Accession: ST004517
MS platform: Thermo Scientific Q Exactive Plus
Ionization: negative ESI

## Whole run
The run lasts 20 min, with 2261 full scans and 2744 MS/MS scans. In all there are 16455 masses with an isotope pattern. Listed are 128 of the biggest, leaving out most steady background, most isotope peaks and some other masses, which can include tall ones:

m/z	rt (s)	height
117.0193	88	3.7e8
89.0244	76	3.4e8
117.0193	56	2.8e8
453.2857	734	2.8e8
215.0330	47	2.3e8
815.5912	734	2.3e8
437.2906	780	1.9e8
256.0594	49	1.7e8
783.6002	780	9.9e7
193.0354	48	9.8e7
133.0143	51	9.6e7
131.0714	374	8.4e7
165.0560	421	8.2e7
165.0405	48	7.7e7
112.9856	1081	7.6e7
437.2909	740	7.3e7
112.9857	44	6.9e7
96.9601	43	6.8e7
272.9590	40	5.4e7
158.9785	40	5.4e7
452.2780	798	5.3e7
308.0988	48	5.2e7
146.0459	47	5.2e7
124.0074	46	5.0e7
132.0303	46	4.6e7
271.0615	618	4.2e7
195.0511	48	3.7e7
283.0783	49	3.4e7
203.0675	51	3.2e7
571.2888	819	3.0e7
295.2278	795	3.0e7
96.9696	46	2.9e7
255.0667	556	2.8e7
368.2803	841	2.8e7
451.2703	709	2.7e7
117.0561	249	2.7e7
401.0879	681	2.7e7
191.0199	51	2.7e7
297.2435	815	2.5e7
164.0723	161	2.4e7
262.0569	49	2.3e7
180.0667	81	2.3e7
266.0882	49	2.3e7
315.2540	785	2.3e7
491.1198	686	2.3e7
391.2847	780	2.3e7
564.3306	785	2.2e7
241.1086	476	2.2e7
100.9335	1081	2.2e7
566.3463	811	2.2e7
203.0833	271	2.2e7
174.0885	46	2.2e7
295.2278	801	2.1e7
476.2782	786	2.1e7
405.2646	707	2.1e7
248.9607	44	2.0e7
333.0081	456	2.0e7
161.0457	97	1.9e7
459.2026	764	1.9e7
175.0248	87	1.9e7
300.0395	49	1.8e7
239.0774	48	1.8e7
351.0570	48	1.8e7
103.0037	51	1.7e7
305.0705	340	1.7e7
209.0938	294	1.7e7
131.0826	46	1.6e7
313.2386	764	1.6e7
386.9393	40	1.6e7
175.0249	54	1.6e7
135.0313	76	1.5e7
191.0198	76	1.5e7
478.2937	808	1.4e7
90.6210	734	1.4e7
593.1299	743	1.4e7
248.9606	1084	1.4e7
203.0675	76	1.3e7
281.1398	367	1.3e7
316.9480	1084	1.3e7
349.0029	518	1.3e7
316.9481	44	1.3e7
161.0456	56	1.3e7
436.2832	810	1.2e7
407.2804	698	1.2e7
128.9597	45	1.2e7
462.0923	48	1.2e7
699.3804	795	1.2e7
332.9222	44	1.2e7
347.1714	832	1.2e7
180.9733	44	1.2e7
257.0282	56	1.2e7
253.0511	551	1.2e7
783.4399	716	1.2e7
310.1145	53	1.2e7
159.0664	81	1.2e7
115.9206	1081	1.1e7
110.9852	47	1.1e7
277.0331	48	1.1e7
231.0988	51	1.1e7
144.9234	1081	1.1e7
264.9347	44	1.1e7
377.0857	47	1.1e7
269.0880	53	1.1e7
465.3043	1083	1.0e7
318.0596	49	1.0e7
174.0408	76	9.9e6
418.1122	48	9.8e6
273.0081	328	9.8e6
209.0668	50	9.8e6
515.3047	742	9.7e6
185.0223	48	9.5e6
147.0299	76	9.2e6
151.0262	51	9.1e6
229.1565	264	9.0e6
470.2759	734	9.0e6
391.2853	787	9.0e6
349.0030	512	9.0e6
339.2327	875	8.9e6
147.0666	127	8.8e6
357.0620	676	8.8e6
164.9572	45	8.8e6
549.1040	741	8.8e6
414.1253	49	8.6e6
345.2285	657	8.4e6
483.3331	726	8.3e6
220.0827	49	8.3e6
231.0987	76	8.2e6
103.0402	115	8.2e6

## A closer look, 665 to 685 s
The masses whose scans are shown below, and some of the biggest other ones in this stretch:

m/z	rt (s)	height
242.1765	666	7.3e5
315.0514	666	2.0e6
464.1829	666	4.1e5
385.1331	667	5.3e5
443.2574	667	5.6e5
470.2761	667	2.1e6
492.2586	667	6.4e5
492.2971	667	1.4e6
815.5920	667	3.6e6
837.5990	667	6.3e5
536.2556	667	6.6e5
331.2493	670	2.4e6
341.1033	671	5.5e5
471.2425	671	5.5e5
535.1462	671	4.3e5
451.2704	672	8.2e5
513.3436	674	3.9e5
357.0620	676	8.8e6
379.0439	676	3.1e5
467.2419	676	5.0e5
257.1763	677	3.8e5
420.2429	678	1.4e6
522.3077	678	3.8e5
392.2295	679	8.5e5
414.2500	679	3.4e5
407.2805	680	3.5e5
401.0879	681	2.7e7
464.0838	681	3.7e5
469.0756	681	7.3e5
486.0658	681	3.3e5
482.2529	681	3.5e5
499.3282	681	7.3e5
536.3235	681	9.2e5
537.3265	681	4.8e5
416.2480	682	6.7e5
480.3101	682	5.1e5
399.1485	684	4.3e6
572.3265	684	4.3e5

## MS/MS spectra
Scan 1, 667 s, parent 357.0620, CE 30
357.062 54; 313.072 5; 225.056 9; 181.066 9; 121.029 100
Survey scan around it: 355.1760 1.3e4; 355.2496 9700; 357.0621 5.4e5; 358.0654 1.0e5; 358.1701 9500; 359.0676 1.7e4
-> C18H13O8-; most likely C18H14O8 as [M-H]-. No structure assigned.
Peaks: 357.062 = C18H13O8- (precursor); 313.072 = C17H13O6- loss of CO2; 225.056 = C14H9O3-; 181.066 = C13H9O-; 121.029 = C7H5O2-

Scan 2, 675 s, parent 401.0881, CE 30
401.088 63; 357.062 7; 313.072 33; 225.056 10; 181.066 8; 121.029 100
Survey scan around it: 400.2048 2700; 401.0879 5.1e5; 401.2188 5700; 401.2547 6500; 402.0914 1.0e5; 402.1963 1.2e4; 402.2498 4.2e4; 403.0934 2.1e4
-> Ion formula probably C20H17O9-.
Candidates for C20H18O9 [M-H]-, with the chance of each: O=C(O)c1ccc(C(=O)OCCOC(=O)c2ccc(C(=O)OCCO)cc2)cc1 0.26; O=C(OCCO)c1ccc(C(=O)OC(=O)c2ccc(C(=O)OCCO)cc2)cc1 (in silico) 0.04; O=C(O)c1ccc(C(=O)OCCOCCOC(=O)c2ccc(C(=O)O)cc2)cc1 0.03; other 0.67
Peaks: 401.088 = C20H17O9- (precursor); 357.062 = C18H13O8- loss of C2H4O; 313.072 = C17H13O6- loss of C3H4O3; 225.056 = C14H9O3-; 181.066 = C13H9O-; 121.029 = C7H5O2-

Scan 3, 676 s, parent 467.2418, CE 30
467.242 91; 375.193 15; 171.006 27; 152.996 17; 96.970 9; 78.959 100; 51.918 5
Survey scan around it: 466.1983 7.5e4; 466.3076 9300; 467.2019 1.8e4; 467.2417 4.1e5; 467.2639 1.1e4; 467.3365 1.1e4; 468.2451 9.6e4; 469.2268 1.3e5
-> C21H40O9P-; most likely C21H41O9P as [M-H]-. No structure assigned.
Peaks: 467.242 = C21H40O9P- (precursor); 375.193 = C18H32O6P- loss of C3H8O3; 171.006 = C3H8O6P-; 152.996 = C3H6O5P-; 96.970 = H2O4P-; 78.959 = O3P-

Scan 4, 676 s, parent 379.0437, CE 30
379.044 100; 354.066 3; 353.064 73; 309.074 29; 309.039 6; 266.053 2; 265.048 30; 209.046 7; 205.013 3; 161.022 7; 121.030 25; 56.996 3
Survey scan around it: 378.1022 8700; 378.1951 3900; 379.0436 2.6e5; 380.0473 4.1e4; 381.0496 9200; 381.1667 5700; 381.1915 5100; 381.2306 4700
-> Appears at about the same time as scan 1, and the two masses fit one molecule, C18H14O8, as [M-H]- there and [M+Na-2H]- here. So this ion is probably C18H12NaO8-.

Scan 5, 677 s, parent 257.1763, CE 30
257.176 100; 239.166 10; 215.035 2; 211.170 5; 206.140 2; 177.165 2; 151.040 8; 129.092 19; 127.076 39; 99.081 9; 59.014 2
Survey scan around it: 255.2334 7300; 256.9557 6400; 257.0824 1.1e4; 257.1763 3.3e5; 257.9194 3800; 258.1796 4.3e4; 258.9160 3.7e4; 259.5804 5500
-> The ion is C14H25O4-.
Peaks: 257.176 = C14H25O4- (precursor); 239.166 = C14H23O3- loss of H2O; 211.170 = C13H23O2- loss of CH2O2; 177.165 = C13H21- loss of CH4O4; 129.092 = C7H13O2-; 127.076 = C7H11O2-; 99.081 = C6H11O-; 59.014 = C2H3O2-

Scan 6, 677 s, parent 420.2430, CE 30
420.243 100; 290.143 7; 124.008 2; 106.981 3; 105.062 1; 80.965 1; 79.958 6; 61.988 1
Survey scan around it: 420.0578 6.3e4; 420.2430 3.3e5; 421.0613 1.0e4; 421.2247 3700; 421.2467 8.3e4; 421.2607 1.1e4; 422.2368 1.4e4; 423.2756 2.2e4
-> The ion is C20H38NO6S-.
Peaks: 420.243 = C20H38NO6S- (precursor); 290.143 = C13H24NO4S-; 124.008 = C2H6NO3S-; 106.981 = C2H3O3S-; 80.965 = HO3S-

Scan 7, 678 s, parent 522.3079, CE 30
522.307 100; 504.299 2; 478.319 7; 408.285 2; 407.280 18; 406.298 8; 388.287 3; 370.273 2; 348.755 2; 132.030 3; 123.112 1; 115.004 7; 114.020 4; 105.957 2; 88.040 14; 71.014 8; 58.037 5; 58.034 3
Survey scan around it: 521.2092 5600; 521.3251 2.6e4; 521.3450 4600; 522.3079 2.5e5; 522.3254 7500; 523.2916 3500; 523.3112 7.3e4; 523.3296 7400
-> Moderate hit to Asp-CA, CC(CCC(=O)NC(CC(=O)O)C(=O)O)C1CCC2C3C(O)CC4CC(O)CCC4(C)C3CC(O)C12C; C28H45NO8 as [M-H]-. The formula is firmer than the structure. The spectrum does not separate it from Asp-bMCA (CC(CCC(=O)NC(CC(=O)O)C(=O)O)C1CCC2C3C(O)C(O)C4CC(O)CCC4(C)C3CCC12C).
Peaks: 522.307 = C28H44NO8- (precursor); 504.299 = C28H42NO7- loss of H2O; 478.319 = C27H44NO6- loss of CO2; 407.280 = C24H39O5-; 406.298 = C24H40NO4-; 388.287 = C24H38NO3-; 370.273 = C24H36NO2-; 132.030 = C4H6NO4-; 115.004 = C4H3O4-; 114.020 = C4H4NO3-; 88.040 = C3H6NO2-

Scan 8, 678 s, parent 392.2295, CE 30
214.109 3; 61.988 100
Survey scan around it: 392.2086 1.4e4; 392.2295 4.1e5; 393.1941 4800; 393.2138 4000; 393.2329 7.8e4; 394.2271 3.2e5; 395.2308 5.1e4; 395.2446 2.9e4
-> Tentative formulas, best first: C18H34NO8-, score 0.81.

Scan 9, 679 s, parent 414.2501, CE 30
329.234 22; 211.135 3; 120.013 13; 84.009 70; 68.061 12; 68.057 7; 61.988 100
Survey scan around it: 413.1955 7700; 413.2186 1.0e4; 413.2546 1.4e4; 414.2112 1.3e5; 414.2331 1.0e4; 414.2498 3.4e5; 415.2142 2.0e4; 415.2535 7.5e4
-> Ion formula probably C21H36NO7-.
Peaks: 329.234 = C18H33O5- loss of C3H3NO2; 84.009 = C3H2NO2-

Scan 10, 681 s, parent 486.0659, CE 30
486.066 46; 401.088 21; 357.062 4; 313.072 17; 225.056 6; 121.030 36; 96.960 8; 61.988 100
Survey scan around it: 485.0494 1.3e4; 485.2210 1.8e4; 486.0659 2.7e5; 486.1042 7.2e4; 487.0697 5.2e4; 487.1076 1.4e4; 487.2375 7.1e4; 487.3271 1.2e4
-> Tentative formulas, best first: C18H20N3O9S2-, score 0.22.

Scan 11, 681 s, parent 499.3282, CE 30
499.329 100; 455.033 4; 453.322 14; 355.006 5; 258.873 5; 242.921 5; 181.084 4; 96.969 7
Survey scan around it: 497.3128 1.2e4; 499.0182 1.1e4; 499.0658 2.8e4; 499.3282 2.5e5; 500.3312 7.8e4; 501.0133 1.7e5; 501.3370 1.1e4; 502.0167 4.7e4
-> Ion formula probably C27H47O8-.

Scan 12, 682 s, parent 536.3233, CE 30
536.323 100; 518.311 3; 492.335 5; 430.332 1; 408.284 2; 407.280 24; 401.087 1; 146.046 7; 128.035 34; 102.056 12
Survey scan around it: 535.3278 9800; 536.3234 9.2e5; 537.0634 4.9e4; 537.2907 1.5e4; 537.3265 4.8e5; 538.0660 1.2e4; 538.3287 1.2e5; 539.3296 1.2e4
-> [M-H]-, C29H47NO8, CC(CCC(=O)NC(CCC(=O)O)C(=O)O)C1CCC2C3C(O)CC4CC(O)CCC4(C)C3CC(O)C12C, Glu-CA [level 2] Ambiguous: Glu-aMCA (CC(CCC(=O)NC(CCC(=O)O)C(=O)O)C1CCC2C3C(O)C(O)C4CC(O)CCC4(C)C3CCC12C) fits too.
Peaks: 536.323 = C29H46NO8- (precursor); 518.311 = C29H44NO7- loss of H2O; 492.335 = C28H46NO6- loss of CO2; 430.332 = C27H44NO3-; 407.280 = C24H39O5-; 146.046 = C5H8NO4-; 128.035 = C5H6NO3-; 102.056 = C4H8NO2-

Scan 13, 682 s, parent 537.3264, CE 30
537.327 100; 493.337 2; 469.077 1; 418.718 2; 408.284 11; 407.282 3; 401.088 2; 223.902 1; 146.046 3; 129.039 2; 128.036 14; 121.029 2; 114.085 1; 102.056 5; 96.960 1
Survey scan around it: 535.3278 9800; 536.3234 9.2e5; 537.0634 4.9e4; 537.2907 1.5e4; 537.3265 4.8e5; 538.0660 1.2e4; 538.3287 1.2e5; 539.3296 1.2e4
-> The ion is C29H46NO8-. What was isolated is the M+1 isotope of that ion.

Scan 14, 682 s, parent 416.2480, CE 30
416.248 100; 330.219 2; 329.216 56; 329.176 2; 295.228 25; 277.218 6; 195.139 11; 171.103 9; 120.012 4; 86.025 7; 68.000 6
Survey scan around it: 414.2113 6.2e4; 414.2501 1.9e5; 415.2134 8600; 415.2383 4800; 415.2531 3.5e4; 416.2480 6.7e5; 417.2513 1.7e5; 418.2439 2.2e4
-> C21H38NO5S-; most likely C21H39NO5S as [M-H]-. No structure assigned. Likely class: Fatty Acyls.
Peaks: 416.248 = C21H38NO5S- (precursor); 329.216 = C18H33O3S- loss of C3H5NO2; 295.228 = C18H31O3-; 277.218 = C18H29O2-; 195.139 = C12H19O2-; 171.103 = C9H15O3-; 120.012 = C3H6NO2S-; 86.025 = C3H4NO2-

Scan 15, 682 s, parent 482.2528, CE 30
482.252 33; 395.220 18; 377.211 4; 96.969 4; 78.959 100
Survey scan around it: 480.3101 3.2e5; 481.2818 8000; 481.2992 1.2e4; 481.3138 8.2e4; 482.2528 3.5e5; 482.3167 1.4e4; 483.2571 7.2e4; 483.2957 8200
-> C21H41NO9P-; most likely C21H42NO9P as [M-H]-. No structure assigned.
Candidates for C21H42NO9P [M-H]-, with the chance of each: 1-(2-methoxy-6Z-tetradecenyl)-glycero-3-phosphoserine, CCCCCCCC=CCCCC(COCC(O)COP(=O)(O)OCC(N)C(=O)O)OC 0.44; other 0.56
Peaks: 482.252 = C21H41NO9P- (precursor); 395.220 = C18H36O7P- loss of C3H5NO2; 377.211 = C18H34O6P-; 78.959 = O3P-

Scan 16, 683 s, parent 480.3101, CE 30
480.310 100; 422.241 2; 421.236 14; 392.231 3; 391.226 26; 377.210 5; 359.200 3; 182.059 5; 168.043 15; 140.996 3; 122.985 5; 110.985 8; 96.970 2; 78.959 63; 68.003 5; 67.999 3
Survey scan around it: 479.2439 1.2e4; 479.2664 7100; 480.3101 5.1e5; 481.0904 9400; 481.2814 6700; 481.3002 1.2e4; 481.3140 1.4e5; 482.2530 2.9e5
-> Ion formula probably C23H47NO7P-.
Peaks: 480.310 = C23H47NO7P- (precursor); 421.236 = C20H38O7P- loss of C3H9N; 391.226 = C19H36O6P- loss of C4H11NO; 377.210 = C18H34O6P-; 182.059 = C5H13NO4P-; 168.043 = C4H11NO4P-; 140.996 = C2H6O5P-; 122.985 = C2H4O4P-; 110.985 = CH4O4P-; 78.959 = O3P-

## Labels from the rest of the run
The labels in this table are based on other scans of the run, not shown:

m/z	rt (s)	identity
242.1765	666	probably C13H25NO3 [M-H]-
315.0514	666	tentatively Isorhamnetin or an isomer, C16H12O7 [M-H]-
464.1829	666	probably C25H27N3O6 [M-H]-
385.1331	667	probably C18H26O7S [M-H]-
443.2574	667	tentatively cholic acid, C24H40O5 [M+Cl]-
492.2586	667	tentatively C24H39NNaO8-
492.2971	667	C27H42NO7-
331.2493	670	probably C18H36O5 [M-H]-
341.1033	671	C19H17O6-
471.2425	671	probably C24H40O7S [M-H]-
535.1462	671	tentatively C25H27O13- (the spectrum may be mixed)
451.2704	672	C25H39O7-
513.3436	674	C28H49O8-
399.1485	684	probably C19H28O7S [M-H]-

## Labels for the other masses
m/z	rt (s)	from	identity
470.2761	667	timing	probably [M+NO3]- of the molecule that gives 443.2574 (tentatively cholic acid)
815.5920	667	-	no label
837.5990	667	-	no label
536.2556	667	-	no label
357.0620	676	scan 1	probably C18H14O8 [M-H]-
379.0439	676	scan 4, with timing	probably [M+Na-2H]- of the molecule that gives 357.0620 (C18H14O8)
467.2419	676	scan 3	probably C21H41O9P [M-H]-
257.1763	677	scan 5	C14H25O4-
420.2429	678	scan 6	C20H38NO6S-
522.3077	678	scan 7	tentatively Asp-CA or an isomer, C28H45NO8 [M-H]-
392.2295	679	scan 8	no label
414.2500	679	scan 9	tentatively C21H36NO7-
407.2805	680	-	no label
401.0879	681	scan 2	tentatively C20H17O9-, which with 464.0838 and 469.0756 fits [M-H]- of C20H18O9
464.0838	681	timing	probably [M+NO3]- of the molecule that gives 401.0879 (tentatively C20H18O9)
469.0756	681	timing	probably [M-H+HCOONa]- of the molecule that gives 401.0879 (tentatively C20H18O9)
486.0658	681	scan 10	no label
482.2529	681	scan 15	probably C21H42NO9P [M-H]-
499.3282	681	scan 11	tentatively C27H47O8-
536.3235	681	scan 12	putatively Glu-CA or an isomer, C29H47NO8 [M-H]-
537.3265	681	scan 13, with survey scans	probably an isotope peak of 536.3235
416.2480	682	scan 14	probably C21H39NO5S [M-H]-
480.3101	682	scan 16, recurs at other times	tentatively C23H47NO7P- (perhaps background, or a peak's tail)
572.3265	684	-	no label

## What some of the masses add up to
- At 667 s, 2 masses probably come from one molecule, tentatively cholic acid (C24H40O5): 443.2574 [M+Cl]- and 470.2761 [M+NO3]-.
- At 676 s, 2 masses probably come from one molecule, C18H14O8: 357.0620 [M-H]- and 379.0439 [M+Na-2H]-.
- At 681 s, 3 masses probably come from one molecule, C20H18O9: 401.0879 [M-H]-, 464.0838 [M+NO3]- and 469.0756 [M-H+HCOONa]-.